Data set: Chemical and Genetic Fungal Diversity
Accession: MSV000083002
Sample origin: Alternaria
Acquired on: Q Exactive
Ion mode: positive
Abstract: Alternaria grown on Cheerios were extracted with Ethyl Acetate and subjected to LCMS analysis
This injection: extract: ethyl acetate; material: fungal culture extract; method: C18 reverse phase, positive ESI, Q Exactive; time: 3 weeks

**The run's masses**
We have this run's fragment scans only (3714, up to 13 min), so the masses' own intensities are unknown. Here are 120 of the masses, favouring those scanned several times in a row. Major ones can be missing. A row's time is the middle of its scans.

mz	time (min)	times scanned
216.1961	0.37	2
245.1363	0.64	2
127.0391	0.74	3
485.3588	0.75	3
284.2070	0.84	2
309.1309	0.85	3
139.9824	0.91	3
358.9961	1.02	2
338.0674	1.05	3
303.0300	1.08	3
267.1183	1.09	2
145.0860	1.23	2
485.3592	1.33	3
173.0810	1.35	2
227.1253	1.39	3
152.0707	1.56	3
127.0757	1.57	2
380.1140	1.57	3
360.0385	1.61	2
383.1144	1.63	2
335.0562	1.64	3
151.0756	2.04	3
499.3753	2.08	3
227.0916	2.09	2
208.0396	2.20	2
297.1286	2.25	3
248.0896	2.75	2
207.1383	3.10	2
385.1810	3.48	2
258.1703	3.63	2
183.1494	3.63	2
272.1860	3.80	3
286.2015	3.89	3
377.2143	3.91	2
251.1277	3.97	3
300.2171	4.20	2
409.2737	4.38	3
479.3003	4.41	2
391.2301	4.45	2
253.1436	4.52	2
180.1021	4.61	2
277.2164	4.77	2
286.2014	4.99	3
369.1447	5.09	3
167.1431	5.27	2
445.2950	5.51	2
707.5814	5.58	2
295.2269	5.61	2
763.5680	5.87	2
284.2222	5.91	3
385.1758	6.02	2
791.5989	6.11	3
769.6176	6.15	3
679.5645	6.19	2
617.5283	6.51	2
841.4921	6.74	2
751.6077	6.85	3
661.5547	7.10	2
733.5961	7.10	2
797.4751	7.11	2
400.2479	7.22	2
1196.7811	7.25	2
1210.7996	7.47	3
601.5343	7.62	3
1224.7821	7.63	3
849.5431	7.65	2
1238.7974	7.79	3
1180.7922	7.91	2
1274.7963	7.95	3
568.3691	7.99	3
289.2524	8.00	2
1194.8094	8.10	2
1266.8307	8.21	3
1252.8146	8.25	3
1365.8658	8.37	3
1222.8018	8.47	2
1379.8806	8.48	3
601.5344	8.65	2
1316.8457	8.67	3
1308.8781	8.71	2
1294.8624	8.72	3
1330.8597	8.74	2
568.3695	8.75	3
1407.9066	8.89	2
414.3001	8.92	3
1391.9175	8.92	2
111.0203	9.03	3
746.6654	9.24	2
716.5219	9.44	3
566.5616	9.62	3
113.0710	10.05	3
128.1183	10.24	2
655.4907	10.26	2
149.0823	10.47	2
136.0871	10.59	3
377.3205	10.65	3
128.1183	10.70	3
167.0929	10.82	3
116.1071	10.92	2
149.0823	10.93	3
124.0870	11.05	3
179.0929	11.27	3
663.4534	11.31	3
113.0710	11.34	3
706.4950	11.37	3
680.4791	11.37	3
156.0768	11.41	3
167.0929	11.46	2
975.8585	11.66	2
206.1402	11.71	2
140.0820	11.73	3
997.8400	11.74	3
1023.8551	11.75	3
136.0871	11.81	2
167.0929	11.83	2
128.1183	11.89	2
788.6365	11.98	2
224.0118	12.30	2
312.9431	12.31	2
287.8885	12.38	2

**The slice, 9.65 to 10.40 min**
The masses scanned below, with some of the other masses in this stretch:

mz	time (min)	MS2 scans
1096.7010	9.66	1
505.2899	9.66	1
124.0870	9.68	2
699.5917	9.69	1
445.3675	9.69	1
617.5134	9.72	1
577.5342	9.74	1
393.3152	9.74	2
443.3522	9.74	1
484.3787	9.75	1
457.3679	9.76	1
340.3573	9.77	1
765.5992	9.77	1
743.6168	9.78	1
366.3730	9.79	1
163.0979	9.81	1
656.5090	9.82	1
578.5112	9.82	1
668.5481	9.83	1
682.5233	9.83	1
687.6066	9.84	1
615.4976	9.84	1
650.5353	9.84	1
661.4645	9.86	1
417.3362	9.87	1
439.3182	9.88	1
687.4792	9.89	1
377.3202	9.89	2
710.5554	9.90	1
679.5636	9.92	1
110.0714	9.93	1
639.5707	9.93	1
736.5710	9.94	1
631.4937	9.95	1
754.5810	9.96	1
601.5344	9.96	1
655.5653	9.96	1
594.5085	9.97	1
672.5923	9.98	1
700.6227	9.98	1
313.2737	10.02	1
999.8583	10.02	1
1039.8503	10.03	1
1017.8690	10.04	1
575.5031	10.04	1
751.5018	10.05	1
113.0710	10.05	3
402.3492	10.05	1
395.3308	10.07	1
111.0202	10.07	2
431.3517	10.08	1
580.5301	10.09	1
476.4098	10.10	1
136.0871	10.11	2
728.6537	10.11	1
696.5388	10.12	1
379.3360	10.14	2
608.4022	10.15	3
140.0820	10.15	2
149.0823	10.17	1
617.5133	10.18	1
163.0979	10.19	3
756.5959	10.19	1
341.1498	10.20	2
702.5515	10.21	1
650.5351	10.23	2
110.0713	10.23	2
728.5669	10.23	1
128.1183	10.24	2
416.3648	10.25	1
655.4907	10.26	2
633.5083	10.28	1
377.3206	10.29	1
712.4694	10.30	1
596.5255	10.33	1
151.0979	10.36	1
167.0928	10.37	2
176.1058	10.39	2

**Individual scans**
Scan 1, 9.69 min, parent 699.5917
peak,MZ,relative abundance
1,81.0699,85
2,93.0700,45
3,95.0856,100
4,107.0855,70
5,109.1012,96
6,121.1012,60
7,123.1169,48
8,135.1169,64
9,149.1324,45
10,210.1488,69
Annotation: Best ion formula, uncertain: C45H79O5+.
Fragment ions: 81.0699 = C6H9+ | 93.0700 = C7H9+ | 95.0856 = C7H11+ | 107.0855 = C8H11+ | 109.1012 = C8H13+ | 149.1324 = C11H17+

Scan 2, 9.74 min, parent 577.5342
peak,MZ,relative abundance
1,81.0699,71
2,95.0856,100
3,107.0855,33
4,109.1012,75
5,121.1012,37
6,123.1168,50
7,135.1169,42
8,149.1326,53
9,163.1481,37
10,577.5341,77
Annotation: Best formula C41H68O as [M+H]+; not identified further.
Fragment ions: 81.0699 = C6H9+ | 95.0856 = C7H11+ | 107.0855 = C8H11+ | 109.1012 = C8H13+ | 149.1326 = C11H17+ | 163.1481 = C12H19+ | 577.5341 = C41H69O+ precursor

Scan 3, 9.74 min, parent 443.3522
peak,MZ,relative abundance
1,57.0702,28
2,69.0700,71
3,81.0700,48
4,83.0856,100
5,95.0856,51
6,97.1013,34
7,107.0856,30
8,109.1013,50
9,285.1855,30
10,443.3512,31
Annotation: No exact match. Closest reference: cholestan-6-oxo-3,5-diol (LMST01010126), CC(C)CCCC(C)C1CCC2C3CC(=O)C4(O)CC(O)CCC4(C)C3CCC12C ([M+H-H2O]+ 401.3414), shifted by +42.0106 (+C2H2O). 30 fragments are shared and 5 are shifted. That gives C29H47O3+. The scaffold is a hypothesis.
Fragment ions: 57.0702 = C4H9+ | 69.0700 = C5H9+ | 81.0700 = C6H9+ | 83.0856 = C6H11+ | 95.0856 = C7H11+ | 97.1013 = C7H13+ | 107.0856 = C8H11+ | 109.1013 = C8H13+ | 443.3512 = C29H47O3+ precursor

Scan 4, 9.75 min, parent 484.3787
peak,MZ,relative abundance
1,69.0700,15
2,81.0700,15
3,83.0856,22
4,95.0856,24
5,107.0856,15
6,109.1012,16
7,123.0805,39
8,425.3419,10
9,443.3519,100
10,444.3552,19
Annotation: Best ion formula, uncertain: C31H50NO3+.
Fragment ions: 69.0700 = C5H9+ | 81.0700 = C6H9+ | 83.0856 = C6H11+ | 95.0856 = C7H11+ | 107.0856 = C8H11+ | 109.1012 = C8H13+ | 123.0805 = C8H11O+ | 425.3419 = C29H45O2+ | 443.3519 = C29H47O3+

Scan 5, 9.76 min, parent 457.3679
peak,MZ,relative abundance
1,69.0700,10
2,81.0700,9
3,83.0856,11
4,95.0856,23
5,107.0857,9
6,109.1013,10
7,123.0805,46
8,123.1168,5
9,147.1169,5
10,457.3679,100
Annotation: Likely formula C30H48O3 ([M+H]+, ion C30H49O3+).
Fragment ions: 69.0700 = C5H9+ | 81.0700 = C6H9+ | 83.0856 = C6H11+ | 95.0856 = C7H11+ | 107.0857 = C8H11+ | 109.1013 = C8H13+ | 123.0805 = C8H11O+ | 457.3679 = C30H49O3+ precursor

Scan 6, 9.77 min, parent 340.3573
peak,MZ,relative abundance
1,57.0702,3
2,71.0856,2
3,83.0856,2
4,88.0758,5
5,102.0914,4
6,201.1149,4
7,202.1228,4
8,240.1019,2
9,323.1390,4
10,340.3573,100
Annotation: [M+H]+ of C22H45NO; a weak lead is Docosanamide, CCCCCCCCCCCCCCCCCCCCCC(N)=O or something close to it.
Fragment ions: 57.0702 = C4H9+ | 71.0856 = C5H11+ | 83.0856 = C6H11+ | 88.0758 = C4H10NO+ | 102.0914 = C5H12NO+ | 340.3573 = C22H46NO+ precursor
Candidates for C22H45NO [M+H]+, with the chance of each: Docosanamide, CCCCCCCCCCCCCCCCCCCCCC(N)=O: 0.40 | other: 0.60

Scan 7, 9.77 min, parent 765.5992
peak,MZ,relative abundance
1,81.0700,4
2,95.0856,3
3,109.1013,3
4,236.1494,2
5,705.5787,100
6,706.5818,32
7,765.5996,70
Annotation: Best ion formula, uncertain: C47H82NaO6+.
Fragment ions: 705.5787 = C45H78NaO4+ | 765.5996 = C47H82NaO6+ precursor

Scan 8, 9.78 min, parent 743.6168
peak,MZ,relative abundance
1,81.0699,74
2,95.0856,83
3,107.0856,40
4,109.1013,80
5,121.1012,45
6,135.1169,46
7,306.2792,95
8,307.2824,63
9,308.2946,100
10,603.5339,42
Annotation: Best ion formula, uncertain: C47H83O6+. This ion alone may not settle the call.
Fragment ions: 81.0699 = C6H9+ | 95.0856 = C7H11+ | 107.0856 = C8H11+ | 109.1013 = C8H13+ | 603.5339 = C39H71O4+

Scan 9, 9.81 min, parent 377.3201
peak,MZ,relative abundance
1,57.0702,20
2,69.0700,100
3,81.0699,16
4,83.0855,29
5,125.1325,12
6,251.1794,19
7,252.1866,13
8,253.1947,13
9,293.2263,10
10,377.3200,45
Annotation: Ion formula C28H41+; adduct and structure open.
Fragment ions: 57.0702 = C4H9+ | 69.0700 = C5H9+ | 81.0699 = C6H9+ | 83.0855 = C6H11+ | 125.1325 = C9H17+ | 251.1794 = C19H23+ | 252.1866 = C19H24+• | 253.1947 = C19H25+ | 293.2263 = C22H29+ | 377.3200 = C28H41+ precursor

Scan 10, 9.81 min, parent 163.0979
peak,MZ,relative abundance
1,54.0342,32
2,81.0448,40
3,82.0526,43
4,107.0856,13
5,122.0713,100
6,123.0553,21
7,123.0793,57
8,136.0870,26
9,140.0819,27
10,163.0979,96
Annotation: Ion formula C8H11N4+; adduct and structure open.
Fragment ions: 54.0342 = C3H4N+ | 81.0448 = C4H5N2+ | 122.0713 = C6H8N3+ | 123.0793 = C6H9N3+• | 136.0870 = C7H10N3+ | 163.0979 = C8H11N4+ precursor

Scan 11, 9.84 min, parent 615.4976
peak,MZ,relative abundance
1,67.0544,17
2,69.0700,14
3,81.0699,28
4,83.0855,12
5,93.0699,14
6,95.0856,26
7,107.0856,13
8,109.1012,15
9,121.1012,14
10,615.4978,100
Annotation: Ion formula C39H67O5+; adduct and structure open. Likely class: Glycerolipids.
Fragment ions: 67.0544 = C5H7+ | 69.0700 = C5H9+ | 81.0699 = C6H9+ | 83.0855 = C6H11+ | 93.0699 = C7H9+ | 95.0856 = C7H11+ | 107.0856 = C8H11+ | 109.1012 = C8H13+ | 615.4978 = C39H67O5+ precursor

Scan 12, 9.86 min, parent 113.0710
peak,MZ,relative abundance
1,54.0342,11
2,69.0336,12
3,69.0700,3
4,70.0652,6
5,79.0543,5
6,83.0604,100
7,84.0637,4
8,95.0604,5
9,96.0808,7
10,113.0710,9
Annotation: Likely formula C5H8N2O ([M+H]+, ion C5H9N2O+).
Fragment ions: 54.0342 = C3H4N+ | 69.0336 = C4H5O+ | 70.0652 = C4H8N+ | 83.0604 = C4H7N2+ | 95.0604 = C5H7N2+ | 113.0710 = C5H9N2O+ precursor
Candidates for C5H8N2O [M+H]+, with the chance of each: 2H-pyrimidin-1-ylmethanol, OCN1C=CC=NC1: 0.28 | other: 0.72

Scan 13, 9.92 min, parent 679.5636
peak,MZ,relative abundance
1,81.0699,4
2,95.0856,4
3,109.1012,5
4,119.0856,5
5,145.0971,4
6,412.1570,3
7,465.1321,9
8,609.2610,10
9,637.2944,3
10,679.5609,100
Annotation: By mass alone: 145.0971 C6H13N2O2+, 119.0856 C9H11+, 109.1012 C8H13+, 95.0856 C7H11+, 81.0699 C6H9+.

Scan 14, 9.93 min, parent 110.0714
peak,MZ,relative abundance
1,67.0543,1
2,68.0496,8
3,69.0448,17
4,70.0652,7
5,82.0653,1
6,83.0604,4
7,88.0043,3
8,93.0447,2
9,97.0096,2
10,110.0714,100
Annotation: Ion formula C5H8N3+; adduct and structure open.
Fragment ions: 68.0496 = C4H6N+ | 69.0448 = C3H5N2+ | 70.0652 = C4H8N+ | 83.0604 = C4H7N2+ | 93.0447 = C5H5N2+ | 110.0714 = C5H8N3+ precursor

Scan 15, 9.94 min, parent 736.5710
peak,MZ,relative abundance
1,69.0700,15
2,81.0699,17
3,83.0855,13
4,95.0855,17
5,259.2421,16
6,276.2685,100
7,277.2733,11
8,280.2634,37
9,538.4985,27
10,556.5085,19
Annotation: Likely formula C43H77NO8 ([M+H]+, ion C43H78NO8+).
Fragment ions: 69.0700 = C5H9+ | 81.0699 = C6H9+ | 83.0855 = C6H11+ | 95.0855 = C7H11+ | 259.2421 = C19H31+ | 276.2685 = C19H34N+ | 280.2634 = C18H34NO+ | 538.4985 = C37H64NO+ | 556.5085 = C37H66NO2+

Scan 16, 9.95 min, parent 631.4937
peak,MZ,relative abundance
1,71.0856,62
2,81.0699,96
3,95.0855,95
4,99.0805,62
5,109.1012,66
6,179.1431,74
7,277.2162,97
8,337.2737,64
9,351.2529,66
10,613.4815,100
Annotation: Likely formula C39H66O6 ([M+H]+, ion C39H67O6+).
Fragment ions: 71.0856 = C5H11+ | 81.0699 = C6H9+ | 95.0855 = C7H11+ | 99.0805 = C6H11O+ | 109.1012 = C8H13+ | 179.1431 = C12H19O+ | 277.2162 = C18H29O2+ | 337.2737 = C21H37O3+ | 351.2529 = C21H35O4+ | 613.4815 = C39H65O5+

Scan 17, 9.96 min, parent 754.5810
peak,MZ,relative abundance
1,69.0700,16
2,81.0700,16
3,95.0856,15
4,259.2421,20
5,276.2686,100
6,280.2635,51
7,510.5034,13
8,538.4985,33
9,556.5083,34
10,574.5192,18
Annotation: Likely formula C43H79NO9 ([M+H]+, ion C43H80NO9+).
Fragment ions: 69.0700 = C5H9+ | 81.0700 = C6H9+ | 95.0856 = C7H11+ | 259.2421 = C19H31+ | 276.2686 = C19H34N+ | 280.2635 = C18H34NO+ | 510.5034 = C36H64N+ | 556.5083 = C37H66NO2+ | 574.5192 = C37H68NO3+

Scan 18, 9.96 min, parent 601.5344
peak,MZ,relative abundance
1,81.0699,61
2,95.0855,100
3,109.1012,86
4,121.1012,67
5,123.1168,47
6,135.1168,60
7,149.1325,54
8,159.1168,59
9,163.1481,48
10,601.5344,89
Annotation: Tentative formulas, best first: C43H69O+ 0.88. The first would be C43H68O as [M+H]+. Assuming C43H69O+: peaks explained: 163.1481 C12H19+, 159.1168 C12H15+, 149.1325 C11H17+, 109.1012 C8H13+, 95.0855 C7H11+, 81.0699 C6H9+.

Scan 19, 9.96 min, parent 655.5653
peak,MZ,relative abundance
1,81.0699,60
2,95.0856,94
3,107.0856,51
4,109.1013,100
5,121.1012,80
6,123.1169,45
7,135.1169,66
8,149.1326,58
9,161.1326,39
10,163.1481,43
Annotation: Tentative formulas, best first: C43H75O4+ 0.79. The first would be C43H74O4 as [M+H]+. Assuming C43H75O4+: fragments: 163.1481 C12H19+, 161.1326 C12H17+, 149.1326 C11H17+, 109.1013 C8H13+, 107.0856 C8H11+, 95.0856 C7H11+, 81.0699 C6H9+.

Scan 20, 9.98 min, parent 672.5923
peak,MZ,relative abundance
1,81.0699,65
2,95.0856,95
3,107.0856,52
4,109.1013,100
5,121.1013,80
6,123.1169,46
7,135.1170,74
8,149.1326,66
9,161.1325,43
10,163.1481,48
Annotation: Best ion formula, uncertain: C43H78NO4+.
Fragment ions: 81.0699 = C6H9+ | 95.0856 = C7H11+ | 107.0856 = C8H11+ | 109.1013 = C8H13+ | 149.1326 = C11H17+ | 161.1325 = C12H17+ | 163.1481 = C12H19+

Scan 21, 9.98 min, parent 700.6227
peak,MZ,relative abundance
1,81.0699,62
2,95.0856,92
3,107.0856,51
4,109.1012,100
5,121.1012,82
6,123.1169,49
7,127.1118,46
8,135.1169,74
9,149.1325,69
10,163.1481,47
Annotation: Tentative formulas, best first: C45H82NO4+ 0.80. The first would be C45H78O4 as [M+NH4]+. Assuming C45H82NO4+: fragments: 163.1481 C12H19+, 149.1325 C11H17+, 127.1118 C8H15O+, 109.1012 C8H13+, 107.0856 C8H11+, 95.0856 C7H11+, 81.0699 C6H9+.

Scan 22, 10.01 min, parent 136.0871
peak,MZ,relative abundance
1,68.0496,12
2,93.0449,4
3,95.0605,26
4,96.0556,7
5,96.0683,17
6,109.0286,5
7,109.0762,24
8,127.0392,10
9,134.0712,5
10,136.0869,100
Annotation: Ion formula C7H10N3+; adduct and structure open.
Fragment ions: 68.0496 = C4H6N+ | 93.0449 = C5H5N2+ | 95.0605 = C5H7N2+ | 96.0556 = C4H6N3+ | 109.0762 = C6H9N2+ | 136.0869 = C7H10N3+ precursor

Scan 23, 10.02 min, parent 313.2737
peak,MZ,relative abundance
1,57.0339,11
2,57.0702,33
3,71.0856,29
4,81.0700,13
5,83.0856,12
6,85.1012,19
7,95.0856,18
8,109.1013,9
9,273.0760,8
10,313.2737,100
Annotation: Ion formula C19H37O3+; adduct and structure open.
Fragment ions: 57.0339 = C3H5O+ | 57.0702 = C4H9+ | 71.0856 = C5H11+ | 81.0700 = C6H9+ | 83.0856 = C6H11+ | 85.1012 = C6H13+ | 95.0856 = C7H11+ | 109.1013 = C8H13+ | 313.2737 = C19H37O3+ precursor

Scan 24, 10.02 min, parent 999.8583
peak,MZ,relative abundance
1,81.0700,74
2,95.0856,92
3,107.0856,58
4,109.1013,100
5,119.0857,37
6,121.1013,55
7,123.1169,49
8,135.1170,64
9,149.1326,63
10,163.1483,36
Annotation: By mass alone: 163.1483 C12H19+, 149.1326 C11H17+, 119.0857 C9H11+, 109.1013 C8H13+, 107.0856 C8H11+, 95.0856 C7H11+, 81.0700 C6H9+.

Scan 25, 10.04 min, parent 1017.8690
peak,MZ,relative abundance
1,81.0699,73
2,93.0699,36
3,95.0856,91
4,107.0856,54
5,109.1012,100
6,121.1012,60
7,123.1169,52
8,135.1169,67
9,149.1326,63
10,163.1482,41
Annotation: By mass alone: 163.1482 C12H19+, 149.1326 C11H17+, 109.1012 C8H13+, 107.0856 C8H11+, 95.0856 C7H11+, 93.0699 C7H9+, 81.0699 C6H9+.

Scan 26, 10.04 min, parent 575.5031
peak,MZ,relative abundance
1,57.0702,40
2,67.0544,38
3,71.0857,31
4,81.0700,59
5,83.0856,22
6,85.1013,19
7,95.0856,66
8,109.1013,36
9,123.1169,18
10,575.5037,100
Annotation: Ion formula C37H67O4+; adduct and structure open.
Fragment ions: 57.0702 = C4H9+ | 67.0544 = C5H7+ | 71.0857 = C5H11+ | 81.0700 = C6H9+ | 83.0856 = C6H11+ | 85.1013 = C6H13+ | 95.0856 = C7H11+ | 109.1013 = C8H13+ | 575.5037 = C37H67O4+ precursor

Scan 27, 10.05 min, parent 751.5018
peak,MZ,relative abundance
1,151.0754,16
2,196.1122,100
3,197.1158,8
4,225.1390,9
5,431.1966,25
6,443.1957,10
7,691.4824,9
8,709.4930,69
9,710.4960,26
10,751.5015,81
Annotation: Losses from the precursor: C2H2O to 709.4930.

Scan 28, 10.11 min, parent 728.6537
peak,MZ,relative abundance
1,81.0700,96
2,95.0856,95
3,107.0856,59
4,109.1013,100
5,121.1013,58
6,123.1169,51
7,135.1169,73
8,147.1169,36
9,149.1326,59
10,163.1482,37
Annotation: Tentative formulas, best first: C47H86NO4+ 0.63. Assuming C47H86NO4+: fragment formulas: 163.1482 C12H19+, 149.1326 C11H17+, 109.1013 C8H13+, 107.0856 C8H11+, 95.0856 C7H11+, 81.0700 C6H9+.

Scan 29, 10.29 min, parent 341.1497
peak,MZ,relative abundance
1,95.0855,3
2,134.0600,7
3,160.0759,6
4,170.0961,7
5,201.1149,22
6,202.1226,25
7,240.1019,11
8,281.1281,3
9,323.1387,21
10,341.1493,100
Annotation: Likely formula C19H20N2O4 ([M+H]+, ion C19H21N2O4+).
Fragment ions: 95.0855 = C7H11+ | 134.0600 = C8H8NO+ | 160.0759 = C10H10NO+ | 170.0961 = C12H12N+ | 201.1149 = C13H15NO+• | 202.1226 = C13H16NO+ | 240.1019 = C15H14NO2+ | 281.1281 = C17H17N2O2+ | 323.1387 = C19H19N2O3+ | 341.1493 = C19H21N2O4+ precursor
Candidates for C19H20N2O4 [M+H]+, with the chance of each: CC(=O)C1=C(O)C2C3C(=O)c4c(N)cccc4CC3C(C)(C)N2C1=O (in silico): 0.22 | other: 0.78

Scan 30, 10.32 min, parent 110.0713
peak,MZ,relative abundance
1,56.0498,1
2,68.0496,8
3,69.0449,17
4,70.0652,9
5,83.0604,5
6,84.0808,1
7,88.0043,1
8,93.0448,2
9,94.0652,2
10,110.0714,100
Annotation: Ion formula C5H8N3+; adduct and structure open.
Fragment ions: 56.0498 = C3H6N+ | 68.0496 = C4H6N+ | 69.0449 = C3H5N2+ | 70.0652 = C4H8N+ | 83.0604 = C4H7N2+ | 93.0448 = C5H5N2+ | 110.0714 = C5H8N3+ precursor

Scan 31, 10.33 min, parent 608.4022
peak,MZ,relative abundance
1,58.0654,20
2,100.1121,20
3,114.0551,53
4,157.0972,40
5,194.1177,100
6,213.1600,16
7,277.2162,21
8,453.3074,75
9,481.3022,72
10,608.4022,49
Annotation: Likely formula C31H53N5O7 ([M+H]+, ion C31H54N5O7+).
Fragment ions: 58.0654 = C3H8N+ | 100.1121 = C6H14N+ | 114.0551 = C5H8NO2+ | 157.0972 = C7H13N2O2+ | 194.1177 = C11H16NO2+ | 213.1600 = C11H21N2O2+ | 277.2162 = C18H29O2+ | 453.3074 = C23H41N4O5+ | 481.3022 = C24H41N4O6+ | 608.4022 = C31H54N5O7+ precursor
Candidates for C31H53N5O7 [M+H]+, with the chance of each: CCC(C)C1NC(=O)C2CCCN2C(=O)C(C(C)CC)OC(=O)CCNC(=O)C(C)N(C)C(=O)C(C(C)CC)N(C)C1=O: 0.07 | CCC(C)C1N=C(O)C2CCCN2C(=O)C(CC(C)C)OC(=O)CCN=C(O)C(C)N(C)C(=O)C(C(C)CC)N(C)C1=O: 0.06 | other: 0.87

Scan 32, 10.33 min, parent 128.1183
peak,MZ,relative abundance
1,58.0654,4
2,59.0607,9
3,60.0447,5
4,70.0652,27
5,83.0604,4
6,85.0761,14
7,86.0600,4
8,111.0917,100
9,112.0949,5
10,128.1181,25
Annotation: Ion formula C6H14N3+; adduct and structure open.
Fragment ions: 58.0654 = C3H8N+ | 59.0607 = C2H7N2+ | 70.0652 = C4H8N+ | 83.0604 = C4H7N2+ | 85.0761 = C4H9N2+ | 111.0917 = C6H11N2+ | 128.1181 = C6H14N3+ precursor
Candidates for C6H13N3 [M+H]+, with the chance of each: 2-(2-methyl-4,5-dihydroimidazol-1-yl)ethanamine, CC1=NCCN1CCN: 0.10 | other: 0.90

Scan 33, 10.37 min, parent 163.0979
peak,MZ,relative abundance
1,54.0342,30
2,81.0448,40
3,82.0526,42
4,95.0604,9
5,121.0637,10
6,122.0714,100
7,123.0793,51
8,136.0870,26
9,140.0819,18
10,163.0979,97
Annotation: Ion formula C8H11N4+; adduct and structure open.
Fragment ions: 54.0342 = C3H4N+ | 81.0448 = C4H5N2+ | 95.0604 = C5H7N2+ | 122.0714 = C6H8N3+ | 123.0793 = C6H9N3+• | 136.0870 = C7H10N3+ | 163.0979 = C8H11N4+ precursor

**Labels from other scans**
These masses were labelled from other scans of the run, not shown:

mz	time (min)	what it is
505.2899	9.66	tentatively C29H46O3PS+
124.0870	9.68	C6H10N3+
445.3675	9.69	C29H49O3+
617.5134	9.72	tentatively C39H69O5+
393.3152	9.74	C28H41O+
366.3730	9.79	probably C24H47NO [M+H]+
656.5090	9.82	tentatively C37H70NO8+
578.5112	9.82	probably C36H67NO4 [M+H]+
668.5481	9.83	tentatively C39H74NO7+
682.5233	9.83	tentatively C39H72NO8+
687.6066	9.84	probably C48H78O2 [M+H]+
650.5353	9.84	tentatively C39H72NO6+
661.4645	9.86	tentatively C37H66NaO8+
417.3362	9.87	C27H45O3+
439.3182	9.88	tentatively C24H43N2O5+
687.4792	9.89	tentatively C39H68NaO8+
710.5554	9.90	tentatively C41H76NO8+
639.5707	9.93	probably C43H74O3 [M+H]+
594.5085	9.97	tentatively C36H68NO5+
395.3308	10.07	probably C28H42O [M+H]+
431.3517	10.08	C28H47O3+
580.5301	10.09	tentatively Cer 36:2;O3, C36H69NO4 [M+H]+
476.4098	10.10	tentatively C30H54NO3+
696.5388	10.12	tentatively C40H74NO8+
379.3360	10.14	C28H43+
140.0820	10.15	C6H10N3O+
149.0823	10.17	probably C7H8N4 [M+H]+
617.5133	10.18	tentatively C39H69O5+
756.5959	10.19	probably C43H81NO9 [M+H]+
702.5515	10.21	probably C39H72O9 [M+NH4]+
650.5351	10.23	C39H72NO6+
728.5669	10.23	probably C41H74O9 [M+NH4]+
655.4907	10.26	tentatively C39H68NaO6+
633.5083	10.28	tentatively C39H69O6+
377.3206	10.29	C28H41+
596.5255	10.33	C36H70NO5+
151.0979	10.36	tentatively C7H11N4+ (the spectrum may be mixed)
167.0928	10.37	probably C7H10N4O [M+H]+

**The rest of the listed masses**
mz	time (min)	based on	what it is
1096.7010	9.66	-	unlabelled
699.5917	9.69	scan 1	tentatively C45H79O5+
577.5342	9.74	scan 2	probably C41H68O [M+H]+
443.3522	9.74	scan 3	C29H47O3+
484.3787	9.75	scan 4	tentatively C31H50NO3+
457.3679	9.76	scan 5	probably C30H48O3 [M+H]+
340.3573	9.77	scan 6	tentatively Docosanamide or an isomer, C22H45NO [M+H]+, usually a lab contaminant
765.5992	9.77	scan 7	tentatively C47H82NaO6+
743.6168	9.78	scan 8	tentatively C47H83O6+
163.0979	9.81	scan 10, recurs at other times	C8H11N4+ (perhaps background, or a peak's tail)
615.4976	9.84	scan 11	C39H67O5+
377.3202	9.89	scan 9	C28H41+
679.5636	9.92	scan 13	unlabelled
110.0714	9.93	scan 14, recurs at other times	C5H8N3+ (perhaps background, or a peak's tail)
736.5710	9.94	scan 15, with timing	probably [M+H-H2O]+ of the molecule that gives 754.5810 (C43H79NO9)
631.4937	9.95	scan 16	probably C39H66O6 [M+H]+
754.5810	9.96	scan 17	probably C43H79NO9 [M+H]+
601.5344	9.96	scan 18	unlabelled
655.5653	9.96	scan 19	unlabelled
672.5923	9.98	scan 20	tentatively C43H78NO4+
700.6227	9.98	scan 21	unlabelled
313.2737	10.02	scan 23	C19H37O3+
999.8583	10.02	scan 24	unlabelled
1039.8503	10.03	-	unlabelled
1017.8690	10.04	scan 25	unlabelled
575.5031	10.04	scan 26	C37H67O4+
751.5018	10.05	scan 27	unlabelled
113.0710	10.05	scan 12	probably C5H8N2O [M+H]+
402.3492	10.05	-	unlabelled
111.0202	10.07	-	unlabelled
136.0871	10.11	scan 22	C7H10N3+
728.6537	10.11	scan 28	unlabelled
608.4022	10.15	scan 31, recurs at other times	probably C31H53N5O7 [M+H]+ (perhaps background, or a peak's tail)
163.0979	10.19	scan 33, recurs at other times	C8H11N4+ (perhaps background, or a peak's tail)
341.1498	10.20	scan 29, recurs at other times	probably C19H20N2O4 [M+H]+ (perhaps background, or a peak's tail)
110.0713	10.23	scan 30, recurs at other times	C5H8N3+ (perhaps background, or a peak's tail)
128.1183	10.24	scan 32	C6H14N3+
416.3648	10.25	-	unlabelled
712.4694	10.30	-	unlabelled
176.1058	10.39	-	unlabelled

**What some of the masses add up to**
- At 9.96 min, 2 masses probably come from one molecule, C43H79NO9: 754.5810 [M+H]+ and 736.5710 [M+H-H2O]+.